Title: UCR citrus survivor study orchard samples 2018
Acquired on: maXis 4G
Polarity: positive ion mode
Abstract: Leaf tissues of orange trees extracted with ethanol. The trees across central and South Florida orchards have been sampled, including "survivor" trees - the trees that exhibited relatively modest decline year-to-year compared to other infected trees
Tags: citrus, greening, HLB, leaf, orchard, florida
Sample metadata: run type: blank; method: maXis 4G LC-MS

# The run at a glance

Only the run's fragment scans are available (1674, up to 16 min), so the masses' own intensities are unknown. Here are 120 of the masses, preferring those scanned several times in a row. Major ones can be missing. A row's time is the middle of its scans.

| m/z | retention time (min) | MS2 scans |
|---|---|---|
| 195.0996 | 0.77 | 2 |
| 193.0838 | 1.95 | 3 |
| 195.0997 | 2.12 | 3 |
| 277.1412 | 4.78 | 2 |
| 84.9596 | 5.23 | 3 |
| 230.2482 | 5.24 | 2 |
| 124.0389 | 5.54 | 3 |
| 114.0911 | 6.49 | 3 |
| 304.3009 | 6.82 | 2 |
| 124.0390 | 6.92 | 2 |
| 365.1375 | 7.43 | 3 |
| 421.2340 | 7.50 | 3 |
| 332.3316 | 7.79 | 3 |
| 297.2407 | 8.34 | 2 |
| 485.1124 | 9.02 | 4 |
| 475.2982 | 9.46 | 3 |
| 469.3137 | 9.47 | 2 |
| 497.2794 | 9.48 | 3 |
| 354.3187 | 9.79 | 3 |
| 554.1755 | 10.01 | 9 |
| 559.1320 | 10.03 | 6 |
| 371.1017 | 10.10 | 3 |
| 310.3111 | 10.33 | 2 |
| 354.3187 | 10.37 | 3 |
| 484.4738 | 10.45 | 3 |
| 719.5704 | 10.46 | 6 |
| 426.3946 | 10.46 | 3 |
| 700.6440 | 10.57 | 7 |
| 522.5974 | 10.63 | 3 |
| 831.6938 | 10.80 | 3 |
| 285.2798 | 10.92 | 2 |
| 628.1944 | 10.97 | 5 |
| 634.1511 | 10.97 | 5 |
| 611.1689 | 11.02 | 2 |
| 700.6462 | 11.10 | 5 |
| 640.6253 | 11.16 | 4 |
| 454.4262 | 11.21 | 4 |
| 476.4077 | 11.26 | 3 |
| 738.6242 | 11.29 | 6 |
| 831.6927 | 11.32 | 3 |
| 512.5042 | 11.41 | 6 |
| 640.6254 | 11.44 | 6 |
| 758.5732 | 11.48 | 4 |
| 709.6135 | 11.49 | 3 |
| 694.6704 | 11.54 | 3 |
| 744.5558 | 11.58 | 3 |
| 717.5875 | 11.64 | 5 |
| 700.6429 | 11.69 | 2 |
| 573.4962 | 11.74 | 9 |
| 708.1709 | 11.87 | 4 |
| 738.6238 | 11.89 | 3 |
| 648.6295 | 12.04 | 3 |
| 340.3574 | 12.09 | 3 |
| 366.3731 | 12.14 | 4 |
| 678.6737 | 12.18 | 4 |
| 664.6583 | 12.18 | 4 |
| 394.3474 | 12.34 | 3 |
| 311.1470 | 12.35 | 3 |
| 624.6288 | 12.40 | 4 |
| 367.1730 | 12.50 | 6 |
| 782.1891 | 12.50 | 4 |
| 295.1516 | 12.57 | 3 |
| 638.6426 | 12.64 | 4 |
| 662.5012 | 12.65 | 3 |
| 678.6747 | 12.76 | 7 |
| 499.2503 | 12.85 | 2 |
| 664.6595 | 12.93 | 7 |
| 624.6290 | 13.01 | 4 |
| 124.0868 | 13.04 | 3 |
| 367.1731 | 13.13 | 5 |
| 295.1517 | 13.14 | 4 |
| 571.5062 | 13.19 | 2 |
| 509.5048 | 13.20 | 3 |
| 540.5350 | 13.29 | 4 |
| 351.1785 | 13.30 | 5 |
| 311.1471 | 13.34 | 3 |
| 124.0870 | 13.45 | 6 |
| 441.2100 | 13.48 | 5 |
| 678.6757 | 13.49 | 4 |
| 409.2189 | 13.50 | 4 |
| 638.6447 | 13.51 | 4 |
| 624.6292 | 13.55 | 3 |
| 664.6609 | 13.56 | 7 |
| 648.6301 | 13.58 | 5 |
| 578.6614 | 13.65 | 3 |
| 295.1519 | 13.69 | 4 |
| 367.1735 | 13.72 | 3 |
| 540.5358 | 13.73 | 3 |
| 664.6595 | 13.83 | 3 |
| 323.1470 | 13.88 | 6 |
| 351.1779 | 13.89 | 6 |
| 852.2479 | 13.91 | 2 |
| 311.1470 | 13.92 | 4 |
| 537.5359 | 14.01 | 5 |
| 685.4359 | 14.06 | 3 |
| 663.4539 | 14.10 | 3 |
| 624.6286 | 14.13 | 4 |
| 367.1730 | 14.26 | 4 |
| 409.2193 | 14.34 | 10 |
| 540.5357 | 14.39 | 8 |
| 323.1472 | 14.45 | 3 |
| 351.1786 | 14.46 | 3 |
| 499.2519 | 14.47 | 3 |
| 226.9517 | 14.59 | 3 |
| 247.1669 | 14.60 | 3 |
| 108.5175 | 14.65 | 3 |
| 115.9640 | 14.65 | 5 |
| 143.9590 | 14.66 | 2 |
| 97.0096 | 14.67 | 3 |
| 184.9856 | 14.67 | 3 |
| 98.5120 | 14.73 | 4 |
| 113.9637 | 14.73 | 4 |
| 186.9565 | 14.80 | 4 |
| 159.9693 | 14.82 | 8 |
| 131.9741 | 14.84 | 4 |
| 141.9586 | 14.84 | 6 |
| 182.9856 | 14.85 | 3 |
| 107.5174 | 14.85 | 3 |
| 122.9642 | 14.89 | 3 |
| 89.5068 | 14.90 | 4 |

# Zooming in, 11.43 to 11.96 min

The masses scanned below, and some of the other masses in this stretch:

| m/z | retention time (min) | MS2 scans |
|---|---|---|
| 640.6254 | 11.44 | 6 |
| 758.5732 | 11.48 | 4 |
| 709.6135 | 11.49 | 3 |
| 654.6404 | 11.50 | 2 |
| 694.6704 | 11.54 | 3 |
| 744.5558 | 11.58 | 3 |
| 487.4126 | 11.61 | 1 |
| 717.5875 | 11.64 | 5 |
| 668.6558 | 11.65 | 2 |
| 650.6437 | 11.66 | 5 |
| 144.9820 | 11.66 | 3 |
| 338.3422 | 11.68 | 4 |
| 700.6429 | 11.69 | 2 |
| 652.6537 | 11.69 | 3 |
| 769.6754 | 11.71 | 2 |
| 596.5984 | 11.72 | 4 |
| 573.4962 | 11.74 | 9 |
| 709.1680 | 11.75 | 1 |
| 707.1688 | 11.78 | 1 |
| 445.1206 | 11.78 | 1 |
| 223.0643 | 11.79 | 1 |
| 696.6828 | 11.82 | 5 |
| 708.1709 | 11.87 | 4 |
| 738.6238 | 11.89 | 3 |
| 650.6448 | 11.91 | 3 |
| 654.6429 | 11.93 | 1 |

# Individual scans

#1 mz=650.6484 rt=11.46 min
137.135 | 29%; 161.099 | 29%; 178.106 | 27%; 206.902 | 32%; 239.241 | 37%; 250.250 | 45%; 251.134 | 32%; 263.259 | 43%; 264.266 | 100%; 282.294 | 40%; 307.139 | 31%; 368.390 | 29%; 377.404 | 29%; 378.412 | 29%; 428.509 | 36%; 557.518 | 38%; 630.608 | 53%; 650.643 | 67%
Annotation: Ion formula probably C42H84NO3+. This scan alone may not settle the call. Some main peaks are unassigned, so the spectrum may be mixed.

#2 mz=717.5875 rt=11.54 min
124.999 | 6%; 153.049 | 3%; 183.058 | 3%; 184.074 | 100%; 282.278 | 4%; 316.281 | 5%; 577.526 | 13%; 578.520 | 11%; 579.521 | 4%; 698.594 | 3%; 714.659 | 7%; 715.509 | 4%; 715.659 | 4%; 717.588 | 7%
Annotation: [M+H]+ of SM 35:1;O2, C40H81N2O6P (rule-based lipid annotation).
Assigned peaks:
- 717.588: C40H82N2O6P+ precursor
- 184.074: C5H15NO4P+

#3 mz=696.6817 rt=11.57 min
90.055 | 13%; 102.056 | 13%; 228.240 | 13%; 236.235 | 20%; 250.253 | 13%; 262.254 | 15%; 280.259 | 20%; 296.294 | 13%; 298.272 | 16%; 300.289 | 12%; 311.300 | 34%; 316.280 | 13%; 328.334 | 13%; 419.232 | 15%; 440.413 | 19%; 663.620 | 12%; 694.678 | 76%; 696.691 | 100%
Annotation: By mass alone: 102.056 C4H8NO2+, 90.055 C3H8NO2+. Formula: undetermined. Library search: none.

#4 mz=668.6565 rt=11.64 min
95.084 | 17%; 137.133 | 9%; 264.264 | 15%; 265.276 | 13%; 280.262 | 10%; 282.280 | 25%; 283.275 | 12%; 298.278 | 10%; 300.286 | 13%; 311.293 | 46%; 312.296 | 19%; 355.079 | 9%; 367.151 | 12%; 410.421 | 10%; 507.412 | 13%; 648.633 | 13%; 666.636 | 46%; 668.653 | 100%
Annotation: Ion formula probably C42H86NO4+.

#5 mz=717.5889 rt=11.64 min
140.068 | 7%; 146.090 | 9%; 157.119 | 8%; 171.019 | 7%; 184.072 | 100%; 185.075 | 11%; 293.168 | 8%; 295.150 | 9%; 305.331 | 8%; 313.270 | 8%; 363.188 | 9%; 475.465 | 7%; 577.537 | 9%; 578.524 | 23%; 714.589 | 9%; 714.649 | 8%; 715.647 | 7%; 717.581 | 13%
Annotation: Fragments are those of a sphingomyelin. Mass fits SM 35:1;O2, C40H81N2O6P, as [M+H]+.
Assigned peaks:
- 717.581: C40H82N2O6P+ precursor
- 578.524: C33H73NO4P+ (loss of C7H9NO2)

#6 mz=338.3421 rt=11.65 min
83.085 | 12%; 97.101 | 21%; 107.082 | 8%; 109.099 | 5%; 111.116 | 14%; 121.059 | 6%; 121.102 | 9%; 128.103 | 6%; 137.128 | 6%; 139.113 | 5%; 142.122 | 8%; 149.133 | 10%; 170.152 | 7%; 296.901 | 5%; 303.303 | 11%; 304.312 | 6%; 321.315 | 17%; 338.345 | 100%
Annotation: Neutral losses: NH3 to 321.315. Ranked ion formulas (unconfirmed): C22H44NO+, score 0.88. Top candidate: [M+H]+ of C22H43NO. Under C22H44NO+: fragments: 321.315 C22H41O+, 303.303 C22H39+, 149.133 C11H17+, 142.122 C8H16NO+, 121.102 C9H13+, 111.116 C8H15+, 97.101 C7H13+, 83.085 C6H11+. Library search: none.

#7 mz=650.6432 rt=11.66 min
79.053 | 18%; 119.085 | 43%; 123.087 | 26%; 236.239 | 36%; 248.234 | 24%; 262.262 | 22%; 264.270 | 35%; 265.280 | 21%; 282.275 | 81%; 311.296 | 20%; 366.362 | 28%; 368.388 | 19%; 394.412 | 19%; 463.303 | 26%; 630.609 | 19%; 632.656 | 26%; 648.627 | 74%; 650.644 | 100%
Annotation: Ion formula probably C42H84NO3+. Some main peaks are unassigned, so the spectrum may be mixed.

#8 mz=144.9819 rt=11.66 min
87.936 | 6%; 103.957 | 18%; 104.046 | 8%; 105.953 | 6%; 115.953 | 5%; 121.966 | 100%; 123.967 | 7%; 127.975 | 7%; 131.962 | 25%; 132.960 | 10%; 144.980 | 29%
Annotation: Reads as iron adduct ion (FeC3H7NO2+).

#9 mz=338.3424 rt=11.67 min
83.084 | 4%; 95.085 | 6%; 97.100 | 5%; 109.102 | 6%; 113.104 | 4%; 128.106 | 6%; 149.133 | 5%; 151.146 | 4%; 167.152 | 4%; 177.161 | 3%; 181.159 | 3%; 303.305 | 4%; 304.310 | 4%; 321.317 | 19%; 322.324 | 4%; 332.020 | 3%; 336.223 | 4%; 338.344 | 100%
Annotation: Ion formula probably C22H44NO+.

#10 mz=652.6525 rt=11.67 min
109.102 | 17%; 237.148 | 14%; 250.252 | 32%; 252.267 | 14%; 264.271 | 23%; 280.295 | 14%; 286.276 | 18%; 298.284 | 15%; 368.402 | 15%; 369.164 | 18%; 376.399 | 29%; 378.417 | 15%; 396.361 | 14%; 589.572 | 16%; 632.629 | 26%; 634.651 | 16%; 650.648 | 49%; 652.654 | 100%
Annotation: Formula: undetermined. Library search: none.

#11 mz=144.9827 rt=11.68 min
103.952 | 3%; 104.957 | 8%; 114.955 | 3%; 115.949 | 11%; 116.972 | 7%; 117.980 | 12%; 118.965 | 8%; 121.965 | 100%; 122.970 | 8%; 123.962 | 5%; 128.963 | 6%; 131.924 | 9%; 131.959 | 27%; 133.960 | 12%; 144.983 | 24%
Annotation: Likely inorganic or metal-containing ion.

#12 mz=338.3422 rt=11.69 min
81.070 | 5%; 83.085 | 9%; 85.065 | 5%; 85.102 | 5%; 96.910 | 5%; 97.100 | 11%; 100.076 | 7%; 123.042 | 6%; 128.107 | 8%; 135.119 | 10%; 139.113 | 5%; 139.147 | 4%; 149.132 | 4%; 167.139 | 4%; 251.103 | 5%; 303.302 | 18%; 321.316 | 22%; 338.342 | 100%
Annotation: The ion is C22H44NO+.

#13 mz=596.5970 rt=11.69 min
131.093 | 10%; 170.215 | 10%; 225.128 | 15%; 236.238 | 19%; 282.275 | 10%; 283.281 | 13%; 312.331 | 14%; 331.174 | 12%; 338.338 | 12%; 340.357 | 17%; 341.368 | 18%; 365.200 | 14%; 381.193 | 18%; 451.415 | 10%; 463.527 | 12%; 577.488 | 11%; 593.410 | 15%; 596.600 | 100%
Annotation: Ion formula probably C38H78NO3+. This scan alone may not settle the call.

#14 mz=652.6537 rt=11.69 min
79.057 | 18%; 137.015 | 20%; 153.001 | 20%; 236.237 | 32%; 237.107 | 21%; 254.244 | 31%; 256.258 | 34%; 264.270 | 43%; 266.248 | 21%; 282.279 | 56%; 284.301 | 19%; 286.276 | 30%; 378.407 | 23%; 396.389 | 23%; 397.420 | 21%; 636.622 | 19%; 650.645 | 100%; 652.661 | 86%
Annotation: Formula: undetermined. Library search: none.

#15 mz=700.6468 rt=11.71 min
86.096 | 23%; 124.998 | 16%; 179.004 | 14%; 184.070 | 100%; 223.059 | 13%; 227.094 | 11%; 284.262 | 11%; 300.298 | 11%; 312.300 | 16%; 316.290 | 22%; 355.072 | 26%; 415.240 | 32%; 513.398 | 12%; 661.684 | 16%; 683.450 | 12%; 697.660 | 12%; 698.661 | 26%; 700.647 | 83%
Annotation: By mass alone: 86.096 C5H12N+. Formula: undetermined. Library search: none.

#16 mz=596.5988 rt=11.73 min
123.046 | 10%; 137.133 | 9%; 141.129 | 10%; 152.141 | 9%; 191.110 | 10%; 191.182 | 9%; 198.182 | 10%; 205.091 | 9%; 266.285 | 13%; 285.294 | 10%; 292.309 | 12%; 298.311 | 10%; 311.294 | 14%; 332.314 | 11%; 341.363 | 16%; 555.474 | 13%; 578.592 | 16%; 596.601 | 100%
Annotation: A weak lead: Cer 38:0;O2, C38H77NO3, [M+H]+.

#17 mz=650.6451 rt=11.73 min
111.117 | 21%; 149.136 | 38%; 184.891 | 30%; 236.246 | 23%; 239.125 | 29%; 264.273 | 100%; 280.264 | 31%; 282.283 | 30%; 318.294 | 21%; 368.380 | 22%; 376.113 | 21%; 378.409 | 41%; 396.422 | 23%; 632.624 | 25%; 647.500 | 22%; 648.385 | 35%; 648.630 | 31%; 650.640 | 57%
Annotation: Ion formula probably C42H84NO3+. Some main peaks are unassigned, so the spectrum may be mixed.

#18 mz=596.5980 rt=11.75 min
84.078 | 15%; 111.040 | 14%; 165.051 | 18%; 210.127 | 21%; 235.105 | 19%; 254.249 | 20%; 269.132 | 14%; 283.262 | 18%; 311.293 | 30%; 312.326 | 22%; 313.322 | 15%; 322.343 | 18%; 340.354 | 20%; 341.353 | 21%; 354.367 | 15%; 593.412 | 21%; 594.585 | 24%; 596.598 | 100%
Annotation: Ion formula probably C38H78NO3+.

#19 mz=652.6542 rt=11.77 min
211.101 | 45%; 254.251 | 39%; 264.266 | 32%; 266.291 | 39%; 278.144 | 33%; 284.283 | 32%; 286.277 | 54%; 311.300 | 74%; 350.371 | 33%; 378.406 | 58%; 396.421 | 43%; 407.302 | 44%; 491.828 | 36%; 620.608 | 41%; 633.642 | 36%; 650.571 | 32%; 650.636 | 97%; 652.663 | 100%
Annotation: Formula: undetermined. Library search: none.

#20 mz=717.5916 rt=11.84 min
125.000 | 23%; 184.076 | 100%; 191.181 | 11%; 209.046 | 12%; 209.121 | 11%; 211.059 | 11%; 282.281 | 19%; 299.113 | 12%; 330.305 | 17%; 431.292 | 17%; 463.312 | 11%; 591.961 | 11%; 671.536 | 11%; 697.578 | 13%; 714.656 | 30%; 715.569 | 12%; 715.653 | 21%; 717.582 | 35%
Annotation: Probably SM 35:1;O2, C40H81N2O6P, as [M+H]+.
Assigned peaks:
- 717.582: C40H82N2O6P+ precursor
- 671.536: C39H76O6P+ (loss of CH6N2)
- 431.292: C23H44O5P+
- 184.076: C12H10NO+
- 125.000: C2H6O4P+

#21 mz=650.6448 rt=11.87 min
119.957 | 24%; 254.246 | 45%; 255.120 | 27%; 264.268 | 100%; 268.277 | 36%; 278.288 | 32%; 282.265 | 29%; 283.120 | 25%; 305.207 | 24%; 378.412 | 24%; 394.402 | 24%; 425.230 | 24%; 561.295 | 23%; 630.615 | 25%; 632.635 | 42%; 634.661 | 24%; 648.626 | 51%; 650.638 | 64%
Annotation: Neutral losses: H2O to 632.635. Formula: undetermined. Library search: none.

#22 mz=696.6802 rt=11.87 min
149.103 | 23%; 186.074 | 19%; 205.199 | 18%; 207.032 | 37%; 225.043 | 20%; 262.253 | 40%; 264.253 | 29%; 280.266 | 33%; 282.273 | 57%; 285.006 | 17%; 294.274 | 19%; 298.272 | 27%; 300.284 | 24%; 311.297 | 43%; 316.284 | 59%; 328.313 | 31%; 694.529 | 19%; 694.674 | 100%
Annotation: Formula: undetermined. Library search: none.

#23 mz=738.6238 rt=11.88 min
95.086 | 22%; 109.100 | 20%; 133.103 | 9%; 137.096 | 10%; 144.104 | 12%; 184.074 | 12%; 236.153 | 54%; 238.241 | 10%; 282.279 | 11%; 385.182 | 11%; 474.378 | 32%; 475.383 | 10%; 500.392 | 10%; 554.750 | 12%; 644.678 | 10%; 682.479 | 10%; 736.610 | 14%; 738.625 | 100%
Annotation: Ion formula probably C44H84NO7+.

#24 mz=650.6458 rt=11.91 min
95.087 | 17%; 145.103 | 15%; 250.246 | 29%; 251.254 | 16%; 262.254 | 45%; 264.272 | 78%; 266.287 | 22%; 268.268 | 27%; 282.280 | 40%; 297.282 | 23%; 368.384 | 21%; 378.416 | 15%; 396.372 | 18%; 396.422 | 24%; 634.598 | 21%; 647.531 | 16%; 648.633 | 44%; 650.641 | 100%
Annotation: Ion formula probably C42H84NO3+. Some main peaks are unassigned, so the spectrum may be mixed.

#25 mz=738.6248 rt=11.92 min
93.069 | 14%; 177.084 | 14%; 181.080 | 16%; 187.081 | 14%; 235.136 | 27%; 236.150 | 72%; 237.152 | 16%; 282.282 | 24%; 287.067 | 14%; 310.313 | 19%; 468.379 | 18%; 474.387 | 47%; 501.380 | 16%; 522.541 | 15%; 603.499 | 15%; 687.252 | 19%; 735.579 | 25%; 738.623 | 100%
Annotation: Ion formula probably C44H84NO7+.

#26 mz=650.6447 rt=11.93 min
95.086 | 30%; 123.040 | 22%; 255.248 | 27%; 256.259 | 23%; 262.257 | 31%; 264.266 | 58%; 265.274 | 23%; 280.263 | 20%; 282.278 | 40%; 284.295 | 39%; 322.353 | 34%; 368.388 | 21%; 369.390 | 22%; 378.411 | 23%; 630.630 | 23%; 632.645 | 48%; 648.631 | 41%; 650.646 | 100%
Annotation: Ion formula probably C42H84NO3+.

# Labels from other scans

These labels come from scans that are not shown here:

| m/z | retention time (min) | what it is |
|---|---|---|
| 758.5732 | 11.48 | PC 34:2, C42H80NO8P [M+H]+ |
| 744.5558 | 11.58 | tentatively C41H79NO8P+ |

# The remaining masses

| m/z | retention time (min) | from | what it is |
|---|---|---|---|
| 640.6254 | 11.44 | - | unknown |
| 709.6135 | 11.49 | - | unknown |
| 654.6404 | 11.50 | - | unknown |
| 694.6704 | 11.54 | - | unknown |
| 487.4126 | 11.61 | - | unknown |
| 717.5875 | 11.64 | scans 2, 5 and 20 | SM 35:1;O2, C40H81N2O6P [M+H]+ |
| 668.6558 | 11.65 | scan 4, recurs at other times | tentatively C42H86NO4+ (perhaps background, or a peak's tail) |
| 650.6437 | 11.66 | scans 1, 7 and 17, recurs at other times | tentatively C42H84NO3+ (the spectrum may be mixed) (perhaps background, or a peak's tail) |
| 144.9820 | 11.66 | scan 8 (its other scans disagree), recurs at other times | probably an iron adduct ion (perhaps background, or a peak's tail) |
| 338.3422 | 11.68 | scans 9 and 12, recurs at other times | tentatively C22H44NO+ (perhaps background, or a peak's tail) |
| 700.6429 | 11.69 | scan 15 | unknown |
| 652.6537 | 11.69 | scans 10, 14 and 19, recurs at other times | unknown (perhaps background, or a peak's tail) |
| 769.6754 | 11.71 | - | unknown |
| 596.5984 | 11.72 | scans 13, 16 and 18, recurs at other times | tentatively Cer 38:0;O2, C38H77NO3 [M+H]+ (perhaps background, or a peak's tail) |
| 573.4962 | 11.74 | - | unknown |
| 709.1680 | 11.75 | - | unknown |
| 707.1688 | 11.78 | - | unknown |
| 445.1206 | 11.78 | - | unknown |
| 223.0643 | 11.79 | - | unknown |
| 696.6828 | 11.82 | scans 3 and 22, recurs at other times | unknown (perhaps background, or a peak's tail) |
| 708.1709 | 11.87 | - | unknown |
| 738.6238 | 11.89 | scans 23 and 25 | tentatively C44H84NO7+ |
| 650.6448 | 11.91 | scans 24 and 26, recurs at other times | tentatively C42H84NO3+ (the spectrum may be mixed) (perhaps background, or a peak's tail) |
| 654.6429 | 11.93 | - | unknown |